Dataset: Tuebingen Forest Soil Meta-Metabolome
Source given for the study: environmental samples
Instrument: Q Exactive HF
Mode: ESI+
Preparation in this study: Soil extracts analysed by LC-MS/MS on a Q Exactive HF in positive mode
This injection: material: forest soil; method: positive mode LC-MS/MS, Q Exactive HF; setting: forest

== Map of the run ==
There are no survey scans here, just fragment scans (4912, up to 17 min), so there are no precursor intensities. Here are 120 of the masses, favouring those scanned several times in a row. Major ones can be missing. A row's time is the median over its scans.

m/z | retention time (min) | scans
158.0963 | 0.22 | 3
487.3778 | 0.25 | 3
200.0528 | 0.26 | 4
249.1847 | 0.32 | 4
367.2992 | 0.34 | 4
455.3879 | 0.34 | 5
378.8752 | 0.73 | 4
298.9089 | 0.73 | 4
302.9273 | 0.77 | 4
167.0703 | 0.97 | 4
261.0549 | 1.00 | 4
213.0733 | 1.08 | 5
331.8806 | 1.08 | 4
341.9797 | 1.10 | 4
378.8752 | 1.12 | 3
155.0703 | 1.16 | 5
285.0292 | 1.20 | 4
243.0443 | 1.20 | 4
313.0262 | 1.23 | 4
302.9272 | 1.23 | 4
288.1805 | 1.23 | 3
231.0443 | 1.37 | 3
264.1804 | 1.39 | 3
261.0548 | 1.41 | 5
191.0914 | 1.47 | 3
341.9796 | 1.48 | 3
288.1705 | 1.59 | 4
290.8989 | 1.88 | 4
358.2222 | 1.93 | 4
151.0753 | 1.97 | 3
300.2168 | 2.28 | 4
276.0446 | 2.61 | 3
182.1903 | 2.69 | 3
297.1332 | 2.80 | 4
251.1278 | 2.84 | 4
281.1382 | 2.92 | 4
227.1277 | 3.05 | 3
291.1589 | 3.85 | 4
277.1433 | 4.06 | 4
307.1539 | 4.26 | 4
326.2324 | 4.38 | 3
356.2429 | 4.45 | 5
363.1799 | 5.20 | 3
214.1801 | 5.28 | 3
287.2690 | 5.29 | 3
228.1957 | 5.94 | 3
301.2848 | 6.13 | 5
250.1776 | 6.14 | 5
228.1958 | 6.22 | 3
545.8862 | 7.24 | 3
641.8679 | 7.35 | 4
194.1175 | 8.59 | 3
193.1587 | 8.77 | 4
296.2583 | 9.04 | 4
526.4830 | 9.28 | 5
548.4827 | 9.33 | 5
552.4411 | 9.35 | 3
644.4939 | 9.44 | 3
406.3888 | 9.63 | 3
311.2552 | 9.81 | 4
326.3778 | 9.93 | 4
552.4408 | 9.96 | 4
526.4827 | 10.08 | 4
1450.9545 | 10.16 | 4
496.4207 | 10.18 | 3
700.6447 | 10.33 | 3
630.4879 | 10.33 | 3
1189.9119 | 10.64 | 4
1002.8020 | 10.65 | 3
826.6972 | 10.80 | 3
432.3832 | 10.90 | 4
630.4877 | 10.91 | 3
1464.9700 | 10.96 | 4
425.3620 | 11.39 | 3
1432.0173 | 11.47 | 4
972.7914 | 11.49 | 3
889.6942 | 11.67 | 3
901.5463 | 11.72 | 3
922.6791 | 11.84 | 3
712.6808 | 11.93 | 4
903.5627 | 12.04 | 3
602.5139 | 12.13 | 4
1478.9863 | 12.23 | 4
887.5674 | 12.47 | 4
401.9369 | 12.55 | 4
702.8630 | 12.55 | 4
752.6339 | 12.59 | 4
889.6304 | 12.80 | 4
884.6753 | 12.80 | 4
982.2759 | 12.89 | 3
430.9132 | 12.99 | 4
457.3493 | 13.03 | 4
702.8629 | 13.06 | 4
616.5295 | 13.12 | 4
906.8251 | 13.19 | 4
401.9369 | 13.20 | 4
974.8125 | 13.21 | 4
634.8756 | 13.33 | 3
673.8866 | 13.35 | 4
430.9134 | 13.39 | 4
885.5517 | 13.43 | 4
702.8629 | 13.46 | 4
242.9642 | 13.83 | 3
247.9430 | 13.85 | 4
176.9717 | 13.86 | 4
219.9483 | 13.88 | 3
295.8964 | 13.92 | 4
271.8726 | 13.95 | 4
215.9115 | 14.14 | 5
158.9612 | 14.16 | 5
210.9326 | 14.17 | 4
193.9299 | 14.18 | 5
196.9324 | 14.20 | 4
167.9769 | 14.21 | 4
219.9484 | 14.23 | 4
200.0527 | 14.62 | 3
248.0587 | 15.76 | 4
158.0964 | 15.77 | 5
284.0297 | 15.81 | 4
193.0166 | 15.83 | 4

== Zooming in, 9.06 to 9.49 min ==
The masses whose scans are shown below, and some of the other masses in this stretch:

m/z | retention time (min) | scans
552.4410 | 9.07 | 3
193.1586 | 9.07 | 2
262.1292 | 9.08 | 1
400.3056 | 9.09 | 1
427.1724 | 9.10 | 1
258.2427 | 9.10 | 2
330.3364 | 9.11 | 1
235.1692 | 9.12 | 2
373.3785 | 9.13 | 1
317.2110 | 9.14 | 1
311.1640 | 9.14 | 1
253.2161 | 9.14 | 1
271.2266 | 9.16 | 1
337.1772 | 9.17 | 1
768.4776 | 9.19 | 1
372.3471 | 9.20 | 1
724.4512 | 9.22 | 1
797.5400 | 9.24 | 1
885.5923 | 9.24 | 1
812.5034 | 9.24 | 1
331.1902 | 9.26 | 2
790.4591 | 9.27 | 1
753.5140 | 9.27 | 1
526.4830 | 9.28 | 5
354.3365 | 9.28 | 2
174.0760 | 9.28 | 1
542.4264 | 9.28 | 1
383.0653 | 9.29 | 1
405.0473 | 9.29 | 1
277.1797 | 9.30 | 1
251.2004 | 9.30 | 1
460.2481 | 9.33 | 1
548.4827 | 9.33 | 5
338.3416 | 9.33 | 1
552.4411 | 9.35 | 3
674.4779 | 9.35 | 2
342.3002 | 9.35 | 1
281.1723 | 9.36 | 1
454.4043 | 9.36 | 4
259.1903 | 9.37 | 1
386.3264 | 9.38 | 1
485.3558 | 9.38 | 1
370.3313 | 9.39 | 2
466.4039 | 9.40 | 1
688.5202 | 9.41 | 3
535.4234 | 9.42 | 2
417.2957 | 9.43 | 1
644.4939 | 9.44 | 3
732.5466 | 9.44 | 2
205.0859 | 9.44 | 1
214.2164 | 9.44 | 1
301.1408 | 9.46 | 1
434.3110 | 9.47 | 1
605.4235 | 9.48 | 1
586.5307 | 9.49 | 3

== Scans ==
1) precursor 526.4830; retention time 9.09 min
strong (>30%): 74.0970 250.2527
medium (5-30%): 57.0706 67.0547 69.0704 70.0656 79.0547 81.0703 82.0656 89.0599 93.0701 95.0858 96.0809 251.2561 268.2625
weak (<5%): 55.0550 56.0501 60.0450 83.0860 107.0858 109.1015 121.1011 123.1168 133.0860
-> The ion is C32H64NO4+.
Peak formulas, by exact mass:
250.2527 = C17H32N+
107.0858 = C8H11+
96.0809 = C6H10N+
95.0858 = C7H11+
93.0701 = C7H9+
83.0860 = C6H11+
82.0656 = C5H8N+
81.0703 = C6H9+
79.0547 = C6H7+
74.0970 = C4H12N+
70.0656 = C4H8N+
69.0704 = C5H9+
67.0547 = C5H7+
60.0450 = C2H6NO+
57.0706 = C4H9+

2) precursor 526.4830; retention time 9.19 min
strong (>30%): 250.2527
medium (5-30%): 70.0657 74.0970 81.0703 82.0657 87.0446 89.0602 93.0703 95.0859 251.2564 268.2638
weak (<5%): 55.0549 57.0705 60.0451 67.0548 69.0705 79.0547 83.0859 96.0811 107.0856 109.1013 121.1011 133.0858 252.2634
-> The ion is C32H64NO4+.
Peak formulas, by exact mass:
268.2638 = C17H34NO+
250.2527 = C17H32N+
109.1013 = C8H13+
107.0856 = C8H11+
96.0811 = C6H10N+
95.0859 = C7H11+
93.0703 = C7H9+
87.0446 = C4H7O2+
83.0859 = C6H11+
82.0657 = C5H8N+
81.0703 = C6H9+
74.0970 = C4H12N+
70.0657 = C4H8N+
69.0705 = C5H9+
67.0548 = C5H7+
57.0705 = C4H9+

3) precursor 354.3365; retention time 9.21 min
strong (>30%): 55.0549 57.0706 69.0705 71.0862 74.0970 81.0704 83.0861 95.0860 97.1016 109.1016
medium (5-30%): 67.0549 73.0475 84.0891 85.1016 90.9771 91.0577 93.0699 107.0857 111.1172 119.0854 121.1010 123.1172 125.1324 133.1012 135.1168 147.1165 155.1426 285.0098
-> The ion is C22H44NO2+.
Peak formulas, by exact mass:
155.1426 = C10H19O+
147.1165 = C11H15+
135.1168 = C10H15+
125.1324 = C9H17+
123.1172 = C9H15+
119.0854 = C9H11+
111.1172 = C8H15+
109.1016 = C8H13+
107.0857 = C8H11+
97.1016 = C7H13+
95.0860 = C7H11+
93.0699 = C7H9+
85.1016 = C6H13+
83.0861 = C6H11+
81.0704 = C6H9+
74.0970 = C4H12N+
71.0862 = C5H11+
69.0705 = C5H9+
67.0549 = C5H7+
57.0706 = C4H9+
55.0549 = C4H7+

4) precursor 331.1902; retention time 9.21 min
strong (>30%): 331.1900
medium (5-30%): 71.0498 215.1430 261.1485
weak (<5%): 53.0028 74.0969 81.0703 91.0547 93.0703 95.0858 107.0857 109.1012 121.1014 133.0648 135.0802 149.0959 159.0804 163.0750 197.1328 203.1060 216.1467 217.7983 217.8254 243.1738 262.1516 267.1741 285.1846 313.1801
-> Ion C20H27O4+, likely [M+H]+ of C20H26O4; structure open.
Peak formulas, by exact mass:
331.1900 = C20H27O4+ precursor
313.1801 = C20H25O3+
285.1846 = C19H25O2+
267.1741 = C19H23O+
261.1485 = C16H21O3+
243.1738 = C17H23O+
215.1430 = C15H19O+
197.1328 = C15H17+
163.0750 = C10H11O2+
159.0804 = C11H11O+
149.0959 = C10H13O+
135.0802 = C9H11O+
133.0648 = C9H9O+
109.1012 = C8H13+
107.0857 = C8H11+
95.0858 = C7H11+
93.0703 = C7H9+
91.0547 = C7H7+
81.0703 = C6H9+
71.0498 = C4H7O+
53.0028 = C3HO+

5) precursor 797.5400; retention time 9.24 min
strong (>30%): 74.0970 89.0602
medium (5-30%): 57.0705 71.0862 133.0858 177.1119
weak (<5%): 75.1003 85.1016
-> By mass alone: 89.0602 C4H9O2+, 74.0970 C4H12N+. Possible markers: 89.0602 (polyethylene glycol unit). No confident formula. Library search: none.

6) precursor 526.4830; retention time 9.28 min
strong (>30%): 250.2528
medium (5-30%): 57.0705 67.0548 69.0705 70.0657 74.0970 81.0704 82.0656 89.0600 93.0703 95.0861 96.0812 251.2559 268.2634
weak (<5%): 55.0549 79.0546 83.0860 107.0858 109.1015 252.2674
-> The ion is C32H64NO4+.
Peak formulas, by exact mass:
268.2634 = C17H34NO+
250.2528 = C17H32N+
109.1015 = C8H13+
107.0858 = C8H11+
96.0812 = C6H10N+
95.0861 = C7H11+
93.0703 = C7H9+
83.0860 = C6H11+
82.0656 = C5H8N+
81.0704 = C6H9+
79.0546 = C6H7+
74.0970 = C4H12N+
70.0657 = C4H8N+
69.0705 = C5H9+
67.0548 = C5H7+
57.0705 = C4H9+

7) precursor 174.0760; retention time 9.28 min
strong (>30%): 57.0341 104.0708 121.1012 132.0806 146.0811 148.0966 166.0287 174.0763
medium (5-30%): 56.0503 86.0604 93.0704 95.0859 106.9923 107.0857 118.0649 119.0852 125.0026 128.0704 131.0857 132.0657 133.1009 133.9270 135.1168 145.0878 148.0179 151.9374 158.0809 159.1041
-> The ion is C7H12NO4+.

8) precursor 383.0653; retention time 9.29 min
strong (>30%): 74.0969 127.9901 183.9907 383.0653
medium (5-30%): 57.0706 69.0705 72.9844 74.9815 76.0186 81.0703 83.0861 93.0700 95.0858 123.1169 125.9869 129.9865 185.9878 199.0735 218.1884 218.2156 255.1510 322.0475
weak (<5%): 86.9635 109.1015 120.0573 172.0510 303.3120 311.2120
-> By mass alone: 123.1169 C9H15+, 95.0858 C7H11+, 93.0700 C7H9+, 83.0861 C6H11+, 81.0703 C6H9+, 74.0969 C4H12N+, 69.0705 C5H9+. No confident formula. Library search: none.

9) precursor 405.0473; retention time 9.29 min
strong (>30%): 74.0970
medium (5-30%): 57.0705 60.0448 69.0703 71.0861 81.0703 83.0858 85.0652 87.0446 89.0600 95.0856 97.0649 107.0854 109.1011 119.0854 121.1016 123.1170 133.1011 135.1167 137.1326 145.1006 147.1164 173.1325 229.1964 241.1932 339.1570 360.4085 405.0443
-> By mass alone: 173.1325 C13H17+, 137.1326 C10H17+, 135.1167 C10H15+, 123.1170 C9H15+, 119.0854 C9H11+, 109.1011 C8H13+, 107.0854 C8H11+, 97.0649 C6H9O+, 95.0856 C7H11+, 89.0600 C4H9O2+, 87.0446 C4H7O2+, 85.0652 C5H9O+, 83.0858 C6H11+, 81.0703 C6H9+, 74.0970 C4H12N+, 71.0861 C5H11+, 69.0703 C5H9+, 60.0448 C2H6NO+. No confident formula. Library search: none.

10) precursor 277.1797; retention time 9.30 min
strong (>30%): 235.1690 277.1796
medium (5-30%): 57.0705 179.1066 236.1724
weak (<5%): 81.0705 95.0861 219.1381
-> The ion is C17H25O3+.
Peak formulas, by exact mass:
277.1796 = C17H25O3+ precursor
235.1690 = C15H23O2+
179.1066 = C11H15O2+
57.0705 = C4H9+

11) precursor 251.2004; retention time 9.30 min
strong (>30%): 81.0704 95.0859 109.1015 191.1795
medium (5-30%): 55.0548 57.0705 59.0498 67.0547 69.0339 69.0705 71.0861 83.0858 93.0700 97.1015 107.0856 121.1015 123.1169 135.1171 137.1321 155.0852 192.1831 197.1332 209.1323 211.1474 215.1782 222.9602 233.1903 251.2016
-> Ion C16H27O2+, likely [M+H]+ of C16H26O2; structure open.
Possible structures for C16H26O2 [M+H]+ (probability):
Sclareolide, CC1(C)CCCC2(C)C1CCC1(C)OC(=O)CC12 0.37
CC1CCC2C(C)(C)CCCC23CC(=O)OC13C 0.04
CC1CC2C(C)(C)CCCC2(C)C2CC(=O)OC12 0.04
CC1CCCC2(C)C1CCC(C)C21CCC(=O)O1 0.03
none of these 0.52
Peak formulas, by exact mass:
251.2016 = C16H27O2+ precursor
233.1903 = C16H25O+
191.1795 = C14H23+
137.1321 = C10H17+
135.1171 = C10H15+
123.1169 = C9H15+
109.1015 = C8H13+
107.0856 = C8H11+
97.1015 = C7H13+
95.0859 = C7H11+
93.0700 = C7H9+
83.0858 = C6H11+
81.0704 = C6H9+
71.0861 = C5H11+
69.0705 = C5H9+
69.0339 = C4H5O+
67.0547 = C5H7+
59.0498 = C3H7O+
57.0705 = C4H9+
55.0548 = C4H7+

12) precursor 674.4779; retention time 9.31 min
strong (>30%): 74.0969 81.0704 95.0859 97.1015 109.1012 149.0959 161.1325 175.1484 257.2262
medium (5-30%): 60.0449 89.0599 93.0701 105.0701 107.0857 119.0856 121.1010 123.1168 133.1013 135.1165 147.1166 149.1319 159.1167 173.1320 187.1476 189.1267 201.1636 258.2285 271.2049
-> By mass alone: 161.1325 C12H17+, 159.1167 C12H15+, 123.1168 C9H15+, 119.0856 C9H11+, 109.1012 C8H13+, 107.0857 C8H11+, 105.0701 C8H9+, 97.1015 C7H13+, 95.0859 C7H11+, 93.0701 C7H9+, 89.0599 C4H9O2+, 81.0704 C6H9+, 74.0969 C4H12N+, 60.0449 C2H6NO+. Possible markers: 89.0599 (polyethylene glycol unit). No confident formula. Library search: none.

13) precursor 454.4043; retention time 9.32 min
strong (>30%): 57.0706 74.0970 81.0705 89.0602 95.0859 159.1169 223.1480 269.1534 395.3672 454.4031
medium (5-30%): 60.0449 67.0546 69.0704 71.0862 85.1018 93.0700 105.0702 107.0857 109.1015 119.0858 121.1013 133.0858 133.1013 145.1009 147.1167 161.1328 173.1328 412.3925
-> By mass alone: 173.1328 C13H17+, 161.1328 C12H17+, 159.1169 C12H15+, 147.1167 C11H15+, 119.0858 C9H11+, 109.1015 C8H13+, 107.0857 C8H11+, 105.0702 C8H9+, 95.0859 C7H11+, 93.0700 C7H9+, 89.0602 C4H9O2+, 85.1018 C6H13+, 74.0970 C4H12N+, 69.0704 C5H9+, 67.0546 C5H7+, 60.0449 C2H6NO+. Possible markers: 89.0602 (polyethylene glycol unit). No confident formula. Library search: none.

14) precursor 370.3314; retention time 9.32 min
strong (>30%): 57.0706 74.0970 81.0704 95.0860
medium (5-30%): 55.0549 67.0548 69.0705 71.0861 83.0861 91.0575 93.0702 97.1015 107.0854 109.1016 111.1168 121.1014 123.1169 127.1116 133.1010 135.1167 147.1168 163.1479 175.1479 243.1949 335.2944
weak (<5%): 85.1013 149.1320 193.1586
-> The ion is C22H44NO3+.
Peak formulas, by exact mass:
335.2944 = C22H39O2+
193.1586 = C13H21O+
175.1479 = C13H19+
163.1479 = C12H19+
149.1320 = C11H17+
147.1168 = C11H15+
135.1167 = C10H15+
127.1116 = C8H15O+
123.1169 = C9H15+
111.1168 = C8H15+
109.1016 = C8H13+
107.0854 = C8H11+
97.1015 = C7H13+
95.0860 = C7H11+
93.0702 = C7H9+
85.1013 = C6H13+
83.0861 = C6H11+
81.0704 = C6H9+
71.0861 = C5H11+
69.0705 = C5H9+
67.0548 = C5H7+
57.0706 = C4H9+
55.0549 = C4H7+

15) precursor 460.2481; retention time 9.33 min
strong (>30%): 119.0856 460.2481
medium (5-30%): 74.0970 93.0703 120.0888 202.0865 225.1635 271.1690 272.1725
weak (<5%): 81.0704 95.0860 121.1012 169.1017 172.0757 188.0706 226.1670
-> Ranked ion formulas (unconfirmed): C29H34NO4+, score 0.71. If C29H34NO4+: fragment formulas: 271.1690 C18H23O2+, 225.1635 C17H21+, 202.0865 C12H12NO2+, 188.0706 C11H10NO2+, 119.0856 C9H11+, 93.0703 C7H9+, 74.0970 C4H12N+. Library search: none.

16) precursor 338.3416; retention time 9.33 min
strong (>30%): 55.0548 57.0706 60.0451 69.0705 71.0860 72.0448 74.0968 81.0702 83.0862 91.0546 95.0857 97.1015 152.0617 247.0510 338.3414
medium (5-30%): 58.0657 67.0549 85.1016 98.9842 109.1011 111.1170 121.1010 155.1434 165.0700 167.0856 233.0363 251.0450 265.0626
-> [M+H]+ of C22H43NO; a weak lead is amylamine-C17:1, CCCCCCC=CCCCCCCCCC(=O)NCCCCC or something close to it.
Peak formulas, by exact mass:
338.3414 = C22H44NO+ precursor
155.1434 = C10H19O+
111.1170 = C8H15+
109.1011 = C8H13+
97.1015 = C7H13+
95.0857 = C7H11+
91.0546 = C7H7+
85.1016 = C6H13+
83.0862 = C6H11+
81.0702 = C6H9+
74.0968 = C4H12N+
72.0448 = C3H6NO+
71.0860 = C5H11+
69.0705 = C5H9+
67.0549 = C5H7+
60.0451 = C2H6NO+
58.0657 = C3H8N+
57.0706 = C4H9+
55.0548 = C4H7+

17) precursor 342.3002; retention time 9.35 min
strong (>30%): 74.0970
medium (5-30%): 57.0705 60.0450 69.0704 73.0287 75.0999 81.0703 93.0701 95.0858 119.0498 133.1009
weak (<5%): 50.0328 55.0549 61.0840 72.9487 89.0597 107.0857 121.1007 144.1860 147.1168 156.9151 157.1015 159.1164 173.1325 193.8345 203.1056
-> The ion is C20H40NO3+.
Peak formulas, by exact mass:
173.1325 = C13H17+
159.1164 = C12H15+
157.1015 = C12H13+
147.1168 = C11H15+
119.0498 = C8H7O+
107.0857 = C8H11+
95.0858 = C7H11+
93.0701 = C7H9+
81.0703 = C6H9+
74.0970 = C4H12N+
73.0287 = C3H5O2+
69.0704 = C5H9+
60.0450 = C2H6NO+
57.0705 = C4H9+

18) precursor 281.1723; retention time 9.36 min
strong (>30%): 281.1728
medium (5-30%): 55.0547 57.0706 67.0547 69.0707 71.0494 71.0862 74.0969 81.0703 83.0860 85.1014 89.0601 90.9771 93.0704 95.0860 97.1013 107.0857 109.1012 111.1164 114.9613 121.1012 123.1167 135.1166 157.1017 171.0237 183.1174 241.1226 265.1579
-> Ion C14H26NaO4+, likely [M+Na]+ of C14H26O4; structure open.
Possible structures for C14H26O4 [M+Na]+ (probability):
Tetradecanedioic acid, O=C(O)CCCCCCCCCCCCC(=O)O 0.10
none of these 0.90
Peak formulas, by exact mass:
281.1728 = C14H26NaO4+ precursor
157.1017 = C12H13+
135.1166 = C10H15+
123.1167 = C9H15+
111.1164 = C8H15+
109.1012 = C8H13+
107.0857 = C8H11+
97.1013 = C7H13+
95.0860 = C7H11+
93.0704 = C7H9+
85.1014 = C6H13+
83.0860 = C6H11+
81.0703 = C6H9+
71.0862 = C5H11+
71.0494 = C4H7O+
69.0707 = C5H9+
67.0547 = C5H7+
57.0706 = C4H9+
55.0547 = C4H7+

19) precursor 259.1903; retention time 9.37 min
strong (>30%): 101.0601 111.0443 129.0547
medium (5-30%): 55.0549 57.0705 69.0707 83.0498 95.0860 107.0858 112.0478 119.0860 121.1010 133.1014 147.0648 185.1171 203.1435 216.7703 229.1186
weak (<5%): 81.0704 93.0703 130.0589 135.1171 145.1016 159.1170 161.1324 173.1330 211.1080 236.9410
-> Elutes with scan 18, and together they fit one molecule, C14H26O4, as [M+Na]+ there and [M+H]+ here. That would make the ion C14H27O4+.
Possible structures for C14H26O4 [M+H]+ (probability):
Diisobutyl adipate, CC(C)COC(=O)CCCCC(=O)OCC(C)C 0.19
dibutyladipate, CCCCOC(=O)CCCCC(=O)OCCCC 0.16
none of these 0.65
Peak formulas, by exact mass:
185.1171 = C10H17O3+
173.1330 = C13H17+
159.1170 = C12H15+
147.0648 = C6H11O4+
135.1171 = C10H15+
129.0547 = C6H9O3+
119.0860 = C9H11+
111.0443 = C6H7O2+
107.0858 = C8H11+
101.0601 = C5H9O2+
95.0860 = C7H11+
93.0703 = C7H9+
83.0498 = C5H7O+
81.0704 = C6H9+
69.0707 = C5H9+
57.0705 = C4H9+
55.0549 = C4H7+

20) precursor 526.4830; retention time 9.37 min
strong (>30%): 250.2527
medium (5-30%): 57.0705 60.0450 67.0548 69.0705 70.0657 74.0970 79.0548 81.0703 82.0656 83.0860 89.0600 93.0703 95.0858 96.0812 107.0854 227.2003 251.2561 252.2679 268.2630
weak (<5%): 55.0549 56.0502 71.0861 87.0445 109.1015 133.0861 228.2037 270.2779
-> The ion is C32H64NO4+.
Peak formulas, by exact mass:
268.2630 = C17H34NO+
250.2527 = C17H32N+
227.2003 = C14H27O2+
109.1015 = C8H13+
107.0854 = C8H11+
96.0812 = C6H10N+
95.0858 = C7H11+
93.0703 = C7H9+
83.0860 = C6H11+
82.0656 = C5H8N+
81.0703 = C6H9+
79.0548 = C6H7+
74.0970 = C4H12N+
70.0657 = C4H8N+
69.0705 = C5H9+
67.0548 = C5H7+
60.0450 = C2H6NO+
57.0705 = C4H9+

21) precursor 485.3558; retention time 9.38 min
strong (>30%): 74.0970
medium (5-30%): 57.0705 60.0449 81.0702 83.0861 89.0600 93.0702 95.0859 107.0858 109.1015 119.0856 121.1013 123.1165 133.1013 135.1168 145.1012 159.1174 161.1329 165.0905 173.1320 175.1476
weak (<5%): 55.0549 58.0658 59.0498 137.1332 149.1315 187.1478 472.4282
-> By mass alone: 161.1329 C12H17+, 159.1174 C12H15+, 145.1012 C11H13+, 135.1168 C10H15+, 119.0856 C9H11+, 109.1015 C8H13+, 107.0858 C8H11+, 95.0859 C7H11+, 93.0702 C7H9+, 89.0600 C4H9O2+, 83.0861 C6H11+, 81.0702 C6H9+, 74.0970 C4H12N+, 60.0449 C2H6NO+. No confident formula. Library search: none.

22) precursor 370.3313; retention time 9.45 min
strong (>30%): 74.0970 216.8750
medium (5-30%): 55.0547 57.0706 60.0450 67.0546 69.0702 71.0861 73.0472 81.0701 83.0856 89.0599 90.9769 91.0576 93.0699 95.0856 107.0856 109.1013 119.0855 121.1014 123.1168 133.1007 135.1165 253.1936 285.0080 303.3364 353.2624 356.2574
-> The ion is C22H44NO3+.
Peak formulas, by exact mass:
135.1165 = C10H15+
123.1168 = C9H15+
119.0855 = C9H11+
109.1013 = C8H13+
107.0856 = C8H11+
95.0856 = C7H11+
93.0699 = C7H9+
83.0856 = C6H11+
81.0701 = C6H9+
74.0970 = C4H12N+
71.0861 = C5H11+
69.0702 = C5H9+
67.0546 = C5H7+
60.0450 = C2H6NO+
57.0706 = C4H9+
55.0547 = C4H7+

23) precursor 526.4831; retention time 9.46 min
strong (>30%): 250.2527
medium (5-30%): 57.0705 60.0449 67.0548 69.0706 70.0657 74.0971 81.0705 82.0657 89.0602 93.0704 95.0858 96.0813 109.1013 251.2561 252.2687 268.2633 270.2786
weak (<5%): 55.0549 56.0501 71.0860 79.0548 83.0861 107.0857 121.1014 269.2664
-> The ion is C32H64NO4+.
Peak formulas, by exact mass:
268.2633 = C17H34NO+
252.2687 = C17H34N+
250.2527 = C17H32N+
109.1013 = C8H13+
107.0857 = C8H11+
96.0813 = C6H10N+
95.0858 = C7H11+
93.0704 = C7H9+
83.0861 = C6H11+
82.0657 = C5H8N+
81.0705 = C6H9+
79.0548 = C6H7+
74.0971 = C4H12N+
70.0657 = C4H8N+
69.0706 = C5H9+
67.0548 = C5H7+
60.0449 = C2H6NO+
57.0705 = C4H9+

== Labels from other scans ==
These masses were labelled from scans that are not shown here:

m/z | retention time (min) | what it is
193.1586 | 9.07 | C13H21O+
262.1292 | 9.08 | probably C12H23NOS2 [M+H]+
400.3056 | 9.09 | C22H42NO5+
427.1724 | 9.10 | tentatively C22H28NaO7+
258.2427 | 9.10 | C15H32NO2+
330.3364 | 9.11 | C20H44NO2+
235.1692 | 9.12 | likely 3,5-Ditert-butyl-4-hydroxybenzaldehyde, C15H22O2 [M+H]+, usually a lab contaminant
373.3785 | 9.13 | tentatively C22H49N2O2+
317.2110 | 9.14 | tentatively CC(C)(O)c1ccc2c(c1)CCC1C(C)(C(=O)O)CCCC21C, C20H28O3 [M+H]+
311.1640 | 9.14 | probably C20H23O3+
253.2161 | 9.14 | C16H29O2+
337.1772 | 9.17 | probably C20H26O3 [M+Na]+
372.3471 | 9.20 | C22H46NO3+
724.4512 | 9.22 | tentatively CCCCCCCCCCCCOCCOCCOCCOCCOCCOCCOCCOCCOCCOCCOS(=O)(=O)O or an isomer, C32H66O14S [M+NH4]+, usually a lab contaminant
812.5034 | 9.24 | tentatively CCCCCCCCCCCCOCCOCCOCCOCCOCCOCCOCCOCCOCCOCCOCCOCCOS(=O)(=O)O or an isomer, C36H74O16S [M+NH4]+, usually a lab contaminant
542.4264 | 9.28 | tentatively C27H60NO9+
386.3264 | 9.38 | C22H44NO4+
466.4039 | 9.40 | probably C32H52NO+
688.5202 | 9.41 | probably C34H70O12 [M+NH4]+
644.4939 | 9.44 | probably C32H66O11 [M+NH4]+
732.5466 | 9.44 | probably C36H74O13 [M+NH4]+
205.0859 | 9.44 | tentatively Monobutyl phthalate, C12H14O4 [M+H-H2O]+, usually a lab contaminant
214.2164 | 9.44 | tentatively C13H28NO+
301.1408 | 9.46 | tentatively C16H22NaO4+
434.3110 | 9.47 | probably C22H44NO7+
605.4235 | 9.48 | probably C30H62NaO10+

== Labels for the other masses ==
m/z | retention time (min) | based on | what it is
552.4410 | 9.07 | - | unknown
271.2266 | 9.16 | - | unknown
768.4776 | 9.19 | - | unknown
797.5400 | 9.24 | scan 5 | unknown
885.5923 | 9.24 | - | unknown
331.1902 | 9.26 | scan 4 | probably C20H26O4 [M+H]+
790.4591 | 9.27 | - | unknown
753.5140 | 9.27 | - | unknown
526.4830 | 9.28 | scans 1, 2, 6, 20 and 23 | C32H64NO4+
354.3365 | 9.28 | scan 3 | C22H44NO2+
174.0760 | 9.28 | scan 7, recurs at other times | probably C7H12NO4+ (perhaps background, or a peak's tail)
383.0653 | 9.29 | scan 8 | unknown
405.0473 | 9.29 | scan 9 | unknown
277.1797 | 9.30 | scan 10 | C17H25O3+
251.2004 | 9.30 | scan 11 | probably C16H26O2 [M+H]+
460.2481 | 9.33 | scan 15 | unknown
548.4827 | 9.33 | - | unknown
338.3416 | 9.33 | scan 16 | tentatively amylamine-C17:1 or an isomer, C22H43NO [M+H]+, usually a lab contaminant
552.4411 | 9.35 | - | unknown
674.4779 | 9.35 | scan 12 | unknown
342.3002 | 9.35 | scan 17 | C20H40NO3+
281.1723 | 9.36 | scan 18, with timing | probably [M+Na]+ of the molecule that gives 259.1903 (C14H26O4)
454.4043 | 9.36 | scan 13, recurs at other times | unknown (perhaps background, or a peak's tail)
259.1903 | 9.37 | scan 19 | probably C14H26O4 [M+H]+
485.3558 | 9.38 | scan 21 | unknown
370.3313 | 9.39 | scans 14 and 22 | C22H44NO3+
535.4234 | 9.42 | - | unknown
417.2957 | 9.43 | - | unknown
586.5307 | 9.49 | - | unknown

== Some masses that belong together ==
- At 9.37 min, 2 masses probably come from one molecule, C14H26O4: 259.1903 [M+H]+ and 281.1723 [M+Na]+.